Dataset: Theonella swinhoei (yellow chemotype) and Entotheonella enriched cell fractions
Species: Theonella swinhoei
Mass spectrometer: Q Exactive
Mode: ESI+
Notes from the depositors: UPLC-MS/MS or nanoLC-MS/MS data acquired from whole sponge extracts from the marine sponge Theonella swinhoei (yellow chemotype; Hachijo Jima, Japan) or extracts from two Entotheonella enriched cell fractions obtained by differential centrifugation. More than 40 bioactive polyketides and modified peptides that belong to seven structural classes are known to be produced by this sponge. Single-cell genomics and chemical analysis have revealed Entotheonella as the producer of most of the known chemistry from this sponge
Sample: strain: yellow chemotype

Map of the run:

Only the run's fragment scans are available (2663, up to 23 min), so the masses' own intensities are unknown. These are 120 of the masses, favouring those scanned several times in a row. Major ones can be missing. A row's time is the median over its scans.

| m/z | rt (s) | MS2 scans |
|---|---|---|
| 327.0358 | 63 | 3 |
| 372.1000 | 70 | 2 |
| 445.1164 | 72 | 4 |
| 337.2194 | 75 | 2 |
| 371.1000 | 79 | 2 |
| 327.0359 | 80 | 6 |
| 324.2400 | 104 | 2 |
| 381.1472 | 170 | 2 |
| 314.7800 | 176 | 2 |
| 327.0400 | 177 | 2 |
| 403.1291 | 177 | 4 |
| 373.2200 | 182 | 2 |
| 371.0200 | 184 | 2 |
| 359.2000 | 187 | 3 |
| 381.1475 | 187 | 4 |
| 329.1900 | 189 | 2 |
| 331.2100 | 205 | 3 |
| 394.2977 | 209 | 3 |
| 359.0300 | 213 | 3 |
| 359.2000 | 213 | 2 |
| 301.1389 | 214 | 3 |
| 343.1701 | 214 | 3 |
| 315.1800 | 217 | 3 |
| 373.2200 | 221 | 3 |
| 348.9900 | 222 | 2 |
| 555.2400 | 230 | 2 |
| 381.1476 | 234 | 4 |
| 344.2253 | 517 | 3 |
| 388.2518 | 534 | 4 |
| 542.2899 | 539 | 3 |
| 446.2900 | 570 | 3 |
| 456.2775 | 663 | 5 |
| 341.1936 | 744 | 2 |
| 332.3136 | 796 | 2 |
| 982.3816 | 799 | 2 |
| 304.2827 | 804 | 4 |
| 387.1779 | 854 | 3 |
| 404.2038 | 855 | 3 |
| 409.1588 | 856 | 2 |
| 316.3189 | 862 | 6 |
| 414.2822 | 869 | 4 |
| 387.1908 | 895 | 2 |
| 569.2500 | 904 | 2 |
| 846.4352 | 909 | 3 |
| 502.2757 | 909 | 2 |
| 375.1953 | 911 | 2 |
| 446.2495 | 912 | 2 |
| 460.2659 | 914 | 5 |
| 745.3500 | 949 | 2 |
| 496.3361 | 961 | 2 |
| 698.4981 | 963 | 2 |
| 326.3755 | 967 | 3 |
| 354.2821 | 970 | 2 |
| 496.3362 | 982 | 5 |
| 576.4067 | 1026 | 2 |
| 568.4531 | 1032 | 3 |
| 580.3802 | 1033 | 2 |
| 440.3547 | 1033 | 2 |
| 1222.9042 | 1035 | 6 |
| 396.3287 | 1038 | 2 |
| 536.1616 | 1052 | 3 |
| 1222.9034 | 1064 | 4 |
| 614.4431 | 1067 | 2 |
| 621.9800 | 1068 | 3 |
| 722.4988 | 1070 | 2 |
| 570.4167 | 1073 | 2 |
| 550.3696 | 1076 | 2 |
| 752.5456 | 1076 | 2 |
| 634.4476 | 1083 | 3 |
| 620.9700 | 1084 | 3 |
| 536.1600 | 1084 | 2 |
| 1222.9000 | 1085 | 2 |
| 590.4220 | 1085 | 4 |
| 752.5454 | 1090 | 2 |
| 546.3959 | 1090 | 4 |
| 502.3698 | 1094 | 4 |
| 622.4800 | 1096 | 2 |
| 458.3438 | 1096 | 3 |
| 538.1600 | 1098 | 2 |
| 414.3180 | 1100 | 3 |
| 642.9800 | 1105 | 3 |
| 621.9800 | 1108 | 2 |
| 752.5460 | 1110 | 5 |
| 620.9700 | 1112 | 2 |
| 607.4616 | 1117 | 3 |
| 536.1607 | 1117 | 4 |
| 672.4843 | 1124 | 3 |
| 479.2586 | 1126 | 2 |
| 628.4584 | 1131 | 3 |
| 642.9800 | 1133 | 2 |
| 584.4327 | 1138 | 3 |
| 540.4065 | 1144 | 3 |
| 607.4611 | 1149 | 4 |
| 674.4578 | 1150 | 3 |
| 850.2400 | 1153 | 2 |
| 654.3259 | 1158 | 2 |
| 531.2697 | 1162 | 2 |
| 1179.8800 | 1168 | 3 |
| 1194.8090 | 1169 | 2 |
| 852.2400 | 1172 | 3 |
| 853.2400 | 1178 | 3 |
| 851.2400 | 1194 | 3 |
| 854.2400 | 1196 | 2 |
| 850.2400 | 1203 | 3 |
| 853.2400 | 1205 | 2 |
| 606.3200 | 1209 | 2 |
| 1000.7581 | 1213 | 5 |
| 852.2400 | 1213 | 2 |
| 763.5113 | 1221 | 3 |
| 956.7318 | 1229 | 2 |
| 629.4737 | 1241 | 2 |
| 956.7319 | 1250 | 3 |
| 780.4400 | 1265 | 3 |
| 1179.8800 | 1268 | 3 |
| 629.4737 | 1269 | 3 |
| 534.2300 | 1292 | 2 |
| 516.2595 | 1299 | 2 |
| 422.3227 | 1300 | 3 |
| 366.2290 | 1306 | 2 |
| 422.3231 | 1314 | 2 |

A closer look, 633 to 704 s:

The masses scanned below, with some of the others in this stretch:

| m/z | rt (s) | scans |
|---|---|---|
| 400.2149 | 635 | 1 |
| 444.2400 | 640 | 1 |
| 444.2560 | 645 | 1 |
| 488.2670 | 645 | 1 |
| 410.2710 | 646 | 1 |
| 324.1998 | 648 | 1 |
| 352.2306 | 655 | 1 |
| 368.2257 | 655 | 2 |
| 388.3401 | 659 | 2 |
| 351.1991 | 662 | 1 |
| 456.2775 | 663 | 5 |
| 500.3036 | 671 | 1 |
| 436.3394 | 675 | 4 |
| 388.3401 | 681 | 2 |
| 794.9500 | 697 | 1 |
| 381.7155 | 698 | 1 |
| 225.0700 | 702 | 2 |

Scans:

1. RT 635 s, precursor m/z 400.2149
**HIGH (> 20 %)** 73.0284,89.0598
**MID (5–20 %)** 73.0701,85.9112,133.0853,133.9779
Best ion formula, uncertain: C16H34NO10+. Confidence 0.65.
Candidates for C16H30O10 [M+NH4]+, with the chance of each:
O=C(O)CCOCCOCCOCCOCCOCCOCCC(=O)O 21%
O=COCCOCCOCCOCCOCCOCCOCCOC=O (in silico) 3%
something else 76%
Peak assignments:
133.0853 C6H13O3+
89.0598 C4H9O2+
73.0284 C3H5O2+

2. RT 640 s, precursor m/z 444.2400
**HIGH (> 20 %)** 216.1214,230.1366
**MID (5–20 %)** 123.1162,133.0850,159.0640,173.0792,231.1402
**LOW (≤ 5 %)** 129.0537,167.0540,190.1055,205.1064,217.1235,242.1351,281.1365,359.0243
Formula candidates: C18H38NO11+, score 0.66; C22H38NO6S+, score 0.09. If right, neutral C18H34O11, [M+NH4]+. Assuming C18H38NO11+: assigned ions: 230.1366 C11H20NO4+, 216.1214 C10H18NO4+, 173.0792 C8H13O4+, 159.0640 C7H11O4+, 133.0850 C6H13O3+, 129.0537 C6H9O3+, 123.1162 C9H15+.

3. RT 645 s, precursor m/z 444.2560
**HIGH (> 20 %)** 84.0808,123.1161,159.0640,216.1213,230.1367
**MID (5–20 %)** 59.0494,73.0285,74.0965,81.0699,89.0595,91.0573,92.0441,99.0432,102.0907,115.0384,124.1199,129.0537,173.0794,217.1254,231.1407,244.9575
Best ion formula, uncertain: C22H38NO8+. Confidence 0.69.
Candidates for C22H37NO8 [M+H]+, with the chance of each:
CCOC(=O)CCC(=O)OCCN1C(C)(C)CC(OC(=O)CCC(=O)OC)CC1(C)C (in silico) 12%
something else 88%
Peak assignments:
230.1367 C11H20NO4+
216.1213 C10H18NO4+
173.0794 C8H13O4+
159.0640 C7H11O4+
129.0537 C6H9O3+
123.1161 C9H15+
115.0384 C5H7O3+
102.0907 C5H12NO+
99.0432 C5H7O2+
89.0595 C4H9O2+
84.0808 C5H10N+
81.0699 C6H9+
74.0965 C4H12N+
73.0285 C3H5O2+
59.0494 C3H7O+

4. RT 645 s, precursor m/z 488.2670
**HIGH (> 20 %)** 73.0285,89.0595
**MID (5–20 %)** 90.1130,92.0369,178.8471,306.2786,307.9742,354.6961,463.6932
[M+NH4]+ of C20H38O12; best candidate, uncertain: O=C(O)CCOCCOCCOCCOCCOCCOCCOCCOCCC(=O)O. Confidence 0.65.
Candidates for C20H38O12 [M+NH4]+, with the chance of each:
O=C(O)CCOCCOCCOCCOCCOCCOCCOCCOCCC(=O)O 65%
something else 35%
Peak assignments:
89.0595 C4H9O2+
73.0285 C3H5O2+

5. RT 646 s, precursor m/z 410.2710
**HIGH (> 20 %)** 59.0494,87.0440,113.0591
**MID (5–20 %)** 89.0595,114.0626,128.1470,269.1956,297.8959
Formula candidates: C19H40NO8+, score 0.62; C23H40NO3S+, score 0.10. If right, neutral C19H36O8, [M+NH4]+. Assuming C19H40NO8+: assigned ions: 113.0591 C6H9O2+, 89.0595 C4H9O2+, 87.0440 C4H7O2+, 59.0494 C3H7O+.

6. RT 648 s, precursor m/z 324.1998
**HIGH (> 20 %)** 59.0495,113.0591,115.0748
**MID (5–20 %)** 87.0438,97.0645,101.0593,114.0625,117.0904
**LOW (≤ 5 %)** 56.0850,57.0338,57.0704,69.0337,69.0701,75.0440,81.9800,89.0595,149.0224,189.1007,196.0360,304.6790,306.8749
Ion C14H30NO7+, likely [M+NH4]+ of C14H26O7; structure open. Confidence 0.93.
Peak assignments:
117.0904 C6H13O2+
115.0748 C6H11O2+
113.0591 C6H9O2+
101.0593 C5H9O2+
97.0645 C6H9O+
87.0438 C4H7O2+
59.0495 C3H7O+

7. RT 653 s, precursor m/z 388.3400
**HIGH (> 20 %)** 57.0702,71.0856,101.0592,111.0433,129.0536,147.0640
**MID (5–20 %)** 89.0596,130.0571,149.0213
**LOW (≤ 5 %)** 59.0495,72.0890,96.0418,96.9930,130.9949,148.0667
[M+NH4]+ of C22H42O4, probably Di(2-ethylhexyl) adipate, CCCCC(CC)COC(=O)CCCCC(=O)OCC(CC)CCCC. Confidence 0.77. Class: Fatty Acyls.
Candidates for C22H42O4 [M+NH4]+, with the chance of each:
Di(2-ethylhexyl) adipate, CCCCC(CC)COC(=O)CCCCC(=O)OCC(CC)CCCC 77%
something else 23%
Peak assignments:
147.0640 C6H11O4+
129.0536 C6H9O3+
111.0433 C6H7O2+
101.0592 C5H9O2+
71.0856 C5H11+
57.0702 C4H9+

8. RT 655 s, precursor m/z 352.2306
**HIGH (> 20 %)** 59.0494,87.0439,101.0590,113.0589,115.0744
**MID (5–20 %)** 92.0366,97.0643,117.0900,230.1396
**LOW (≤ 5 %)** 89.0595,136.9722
Formula candidates: C16H34NO7+, score 0.86. If right, neutral C16H30O7, [M+NH4]+. Assuming C16H34NO7+: assigned product ions: 117.0900 C6H13O2+, 115.0744 C6H11O2+, 113.0589 C6H9O2+, 101.0590 C5H9O2+, 97.0643 C6H9O+, 89.0595 C4H9O2+, 87.0439 C4H7O2+, 59.0494 C3H7O+.

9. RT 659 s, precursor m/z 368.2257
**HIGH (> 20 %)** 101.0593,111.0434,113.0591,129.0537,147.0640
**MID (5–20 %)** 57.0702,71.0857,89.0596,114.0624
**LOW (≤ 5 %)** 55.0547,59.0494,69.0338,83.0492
Formula candidates: C16H34NO8+, score 0.79. If right, neutral C16H30O8, [M+NH4]+. Assuming C16H34NO8+: peaks explained: 147.0640 C6H11O4+, 129.0537 C6H9O3+, 113.0591 C6H9O2+, 111.0434 C6H7O2+, 101.0593 C5H9O2+, 89.0596 C4H9O2+, 71.0857 C5H11+, 59.0494 C3H7O+, 57.0702 C4H9+.

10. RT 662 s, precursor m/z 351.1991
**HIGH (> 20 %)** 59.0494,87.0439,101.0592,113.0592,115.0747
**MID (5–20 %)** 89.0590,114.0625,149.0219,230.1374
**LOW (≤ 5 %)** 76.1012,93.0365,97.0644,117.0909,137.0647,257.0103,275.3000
Formula candidates: C16H31O8+, score 0.83. If right, neutral C16H30O8, [M+H]+. Assuming C16H31O8+: fragments: 149.0219 C8H5O3+, 117.0909 C6H13O2+, 115.0747 C6H11O2+, 113.0592 C6H9O2+, 101.0592 C5H9O2+, 97.0644 C6H9O+, 89.0590 C4H9O2+, 87.0439 C4H7O2+, 59.0494 C3H7O+.

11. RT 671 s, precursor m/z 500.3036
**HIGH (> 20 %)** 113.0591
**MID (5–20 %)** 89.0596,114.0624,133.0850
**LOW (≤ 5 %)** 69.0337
Ion C22H46NO11+, likely [M+NH4]+ of C22H42O11; structure open. Confidence 0.74.
Candidates for C22H42O11 [M+NH4]+, with the chance of each:
C=C(C)C(=O)OCCOCCOCCOCCOCCOCCOCCOCCOCCO 48%
something else 52%
Peak assignments:
133.0850 C6H13O3+
113.0591 C6H9O2+
89.0596 C4H9O2+
69.0337 C4H5O+

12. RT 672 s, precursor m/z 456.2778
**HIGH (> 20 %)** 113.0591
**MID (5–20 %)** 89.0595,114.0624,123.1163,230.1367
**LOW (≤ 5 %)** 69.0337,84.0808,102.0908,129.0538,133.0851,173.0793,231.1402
Ion C20H42NO10+, likely [M+NH4]+ of C20H38O10; structure open. Confidence 0.87.
Candidates for C20H38O10 [M+NH4]+, with the chance of each:
C=C(C)C(=O)OCCOCCOCCOCCOCCOCCOCCOCCO 59%
C#COCCOCCOCCOCCOCCOCCOCCOCCOCCO 4%
something else 37%
Peak assignments:
230.1367 C11H20NO4+
173.0793 C8H13O4+
133.0851 C6H13O3+
123.1163 C9H15+
113.0591 C6H9O2+
89.0595 C4H9O2+

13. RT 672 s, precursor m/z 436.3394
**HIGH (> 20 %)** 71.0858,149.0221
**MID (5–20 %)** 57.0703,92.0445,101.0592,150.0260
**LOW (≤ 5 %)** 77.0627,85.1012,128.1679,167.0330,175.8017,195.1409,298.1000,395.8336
Ion C26H46NO4+, likely [M+NH4]+ of C26H42O4; structure open. Confidence 0.89. Class: Benzene and substituted derivatives.
Candidates for C26H42O4 [M+NH4]+, with the chance of each:
Dinonyl phthalate, CCCCCCCCCOC(=O)c1ccccc1C(=O)OCCCCCCCCC 11%
Octyl decyl phthalate, CCCCCCCCCCOC(=O)c1ccccc1C(=O)OCCCCCCCC 5%
1-O-heptyl 2-O-undecyl benzene-1,2-dicarboxylate, CCCCCCCCCCCOC(=O)c1ccccc1C(=O)OCCCCCCC 4%
bis(2-ethylheptyl) benzene-1,2-dicarboxylate, CCCCCC(CC)COC(=O)c1ccccc1C(=O)OCC(CC)CCCCC 3%
something else 77%
Peak assignments:
167.0330 C8H7O4+
149.0221 C8H5O3+
101.0592 C5H9O2+
85.1012 C6H13+
71.0858 C5H11+
57.0703 C4H9+

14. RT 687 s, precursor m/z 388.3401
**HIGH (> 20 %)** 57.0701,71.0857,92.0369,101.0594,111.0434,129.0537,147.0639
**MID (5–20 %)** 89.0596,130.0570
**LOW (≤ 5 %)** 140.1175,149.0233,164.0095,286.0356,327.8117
[M+NH4]+ of C22H42O4, probably Di(2-ethylhexyl) adipate, CCCCC(CC)COC(=O)CCCCC(=O)OCC(CC)CCCC. Confidence 0.77. Class: Fatty Acyls.
Candidates for C22H42O4 [M+NH4]+, with the chance of each:
Di(2-ethylhexyl) adipate, CCCCC(CC)COC(=O)CCCCC(=O)OCC(CC)CCCC 77%
something else 23%
Peak assignments:
147.0639 C6H11O4+
129.0537 C6H9O3+
111.0434 C6H7O2+
101.0594 C5H9O2+
71.0857 C5H11+
57.0701 C4H9+

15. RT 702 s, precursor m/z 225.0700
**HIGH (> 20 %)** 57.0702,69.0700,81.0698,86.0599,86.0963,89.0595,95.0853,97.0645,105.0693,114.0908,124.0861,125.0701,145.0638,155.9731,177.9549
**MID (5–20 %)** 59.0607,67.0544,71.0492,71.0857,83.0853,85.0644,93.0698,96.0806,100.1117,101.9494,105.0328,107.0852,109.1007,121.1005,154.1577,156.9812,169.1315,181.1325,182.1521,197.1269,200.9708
Fragments with one fitting formula: 125.0701 C6H9N2O+, 121.1005 C9H13+, 109.1007 C8H13+, 107.0852 C8H11+, 105.0693 C8H9+, 97.0645 C6H9O+, 96.0806 C6H10N+, 95.0853 C7H11+, 93.0698 C7H9+, 86.0599 C4H8NO+, 85.0644 C5H9O+, 83.0853 C6H11+, 81.0698 C6H9+, 71.0857 C5H11+, 71.0492 C4H7O+, 69.0700 C5H9+, 67.0544 C5H7+, 57.0702 C4H9+. Formula candidates: C6H13N2O7+, score 0.19.

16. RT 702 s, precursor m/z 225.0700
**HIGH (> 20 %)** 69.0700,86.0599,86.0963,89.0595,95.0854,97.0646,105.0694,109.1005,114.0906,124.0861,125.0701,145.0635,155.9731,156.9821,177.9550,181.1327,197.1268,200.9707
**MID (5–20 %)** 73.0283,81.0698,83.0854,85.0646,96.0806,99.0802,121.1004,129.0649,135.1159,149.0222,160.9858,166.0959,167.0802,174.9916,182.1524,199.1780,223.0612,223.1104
Fragments with one fitting formula: 125.0701 C6H9N2O+, 121.1004 C9H13+, 109.1005 C8H13+, 105.0694 C8H9+, 99.0802 C6H11O+, 97.0646 C6H9O+, 96.0806 C6H10N+, 95.0854 C7H11+, 86.0599 C4H8NO+, 85.0646 C5H9O+, 83.0854 C6H11+, 81.0698 C6H9+, 73.0283 C3H5O2+, 69.0700 C5H9+.

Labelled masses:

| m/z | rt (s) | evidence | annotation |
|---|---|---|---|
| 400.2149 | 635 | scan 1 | tentatively C16H34NO10+ |
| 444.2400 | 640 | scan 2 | not assigned |
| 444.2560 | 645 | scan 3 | tentatively C22H38NO8+ |
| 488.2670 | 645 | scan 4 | tentatively O=C(O)CCOCCOCCOCCOCCOCCOCCOCCOCCC(=O)O, C20H38O12 [M+NH4]+, usually a lab contaminant |
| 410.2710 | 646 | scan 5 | not assigned |
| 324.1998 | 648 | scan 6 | probably C14H26O7 [M+NH4]+ |
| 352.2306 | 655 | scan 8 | not assigned |
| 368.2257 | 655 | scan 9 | not assigned |
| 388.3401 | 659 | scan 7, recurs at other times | likely Di(2-ethylhexyl) adipate, C22H42O4 [M+NH4]+, usually a lab contaminant (perhaps background, or a peak's tail) |
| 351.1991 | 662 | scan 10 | not assigned |
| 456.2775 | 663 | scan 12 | probably C20H38O10 [M+NH4]+ |
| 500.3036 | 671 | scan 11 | probably C22H42O11 [M+NH4]+ |
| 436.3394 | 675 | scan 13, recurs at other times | probably C26H42O4 [M+NH4]+ (perhaps background, or a peak's tail) |
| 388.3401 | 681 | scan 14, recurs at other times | likely Di(2-ethylhexyl) adipate, C22H42O4 [M+NH4]+, usually a lab contaminant (perhaps background, or a peak's tail) |
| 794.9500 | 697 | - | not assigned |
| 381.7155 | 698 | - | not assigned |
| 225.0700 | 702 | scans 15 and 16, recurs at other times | not assigned (perhaps background, or a peak's tail) |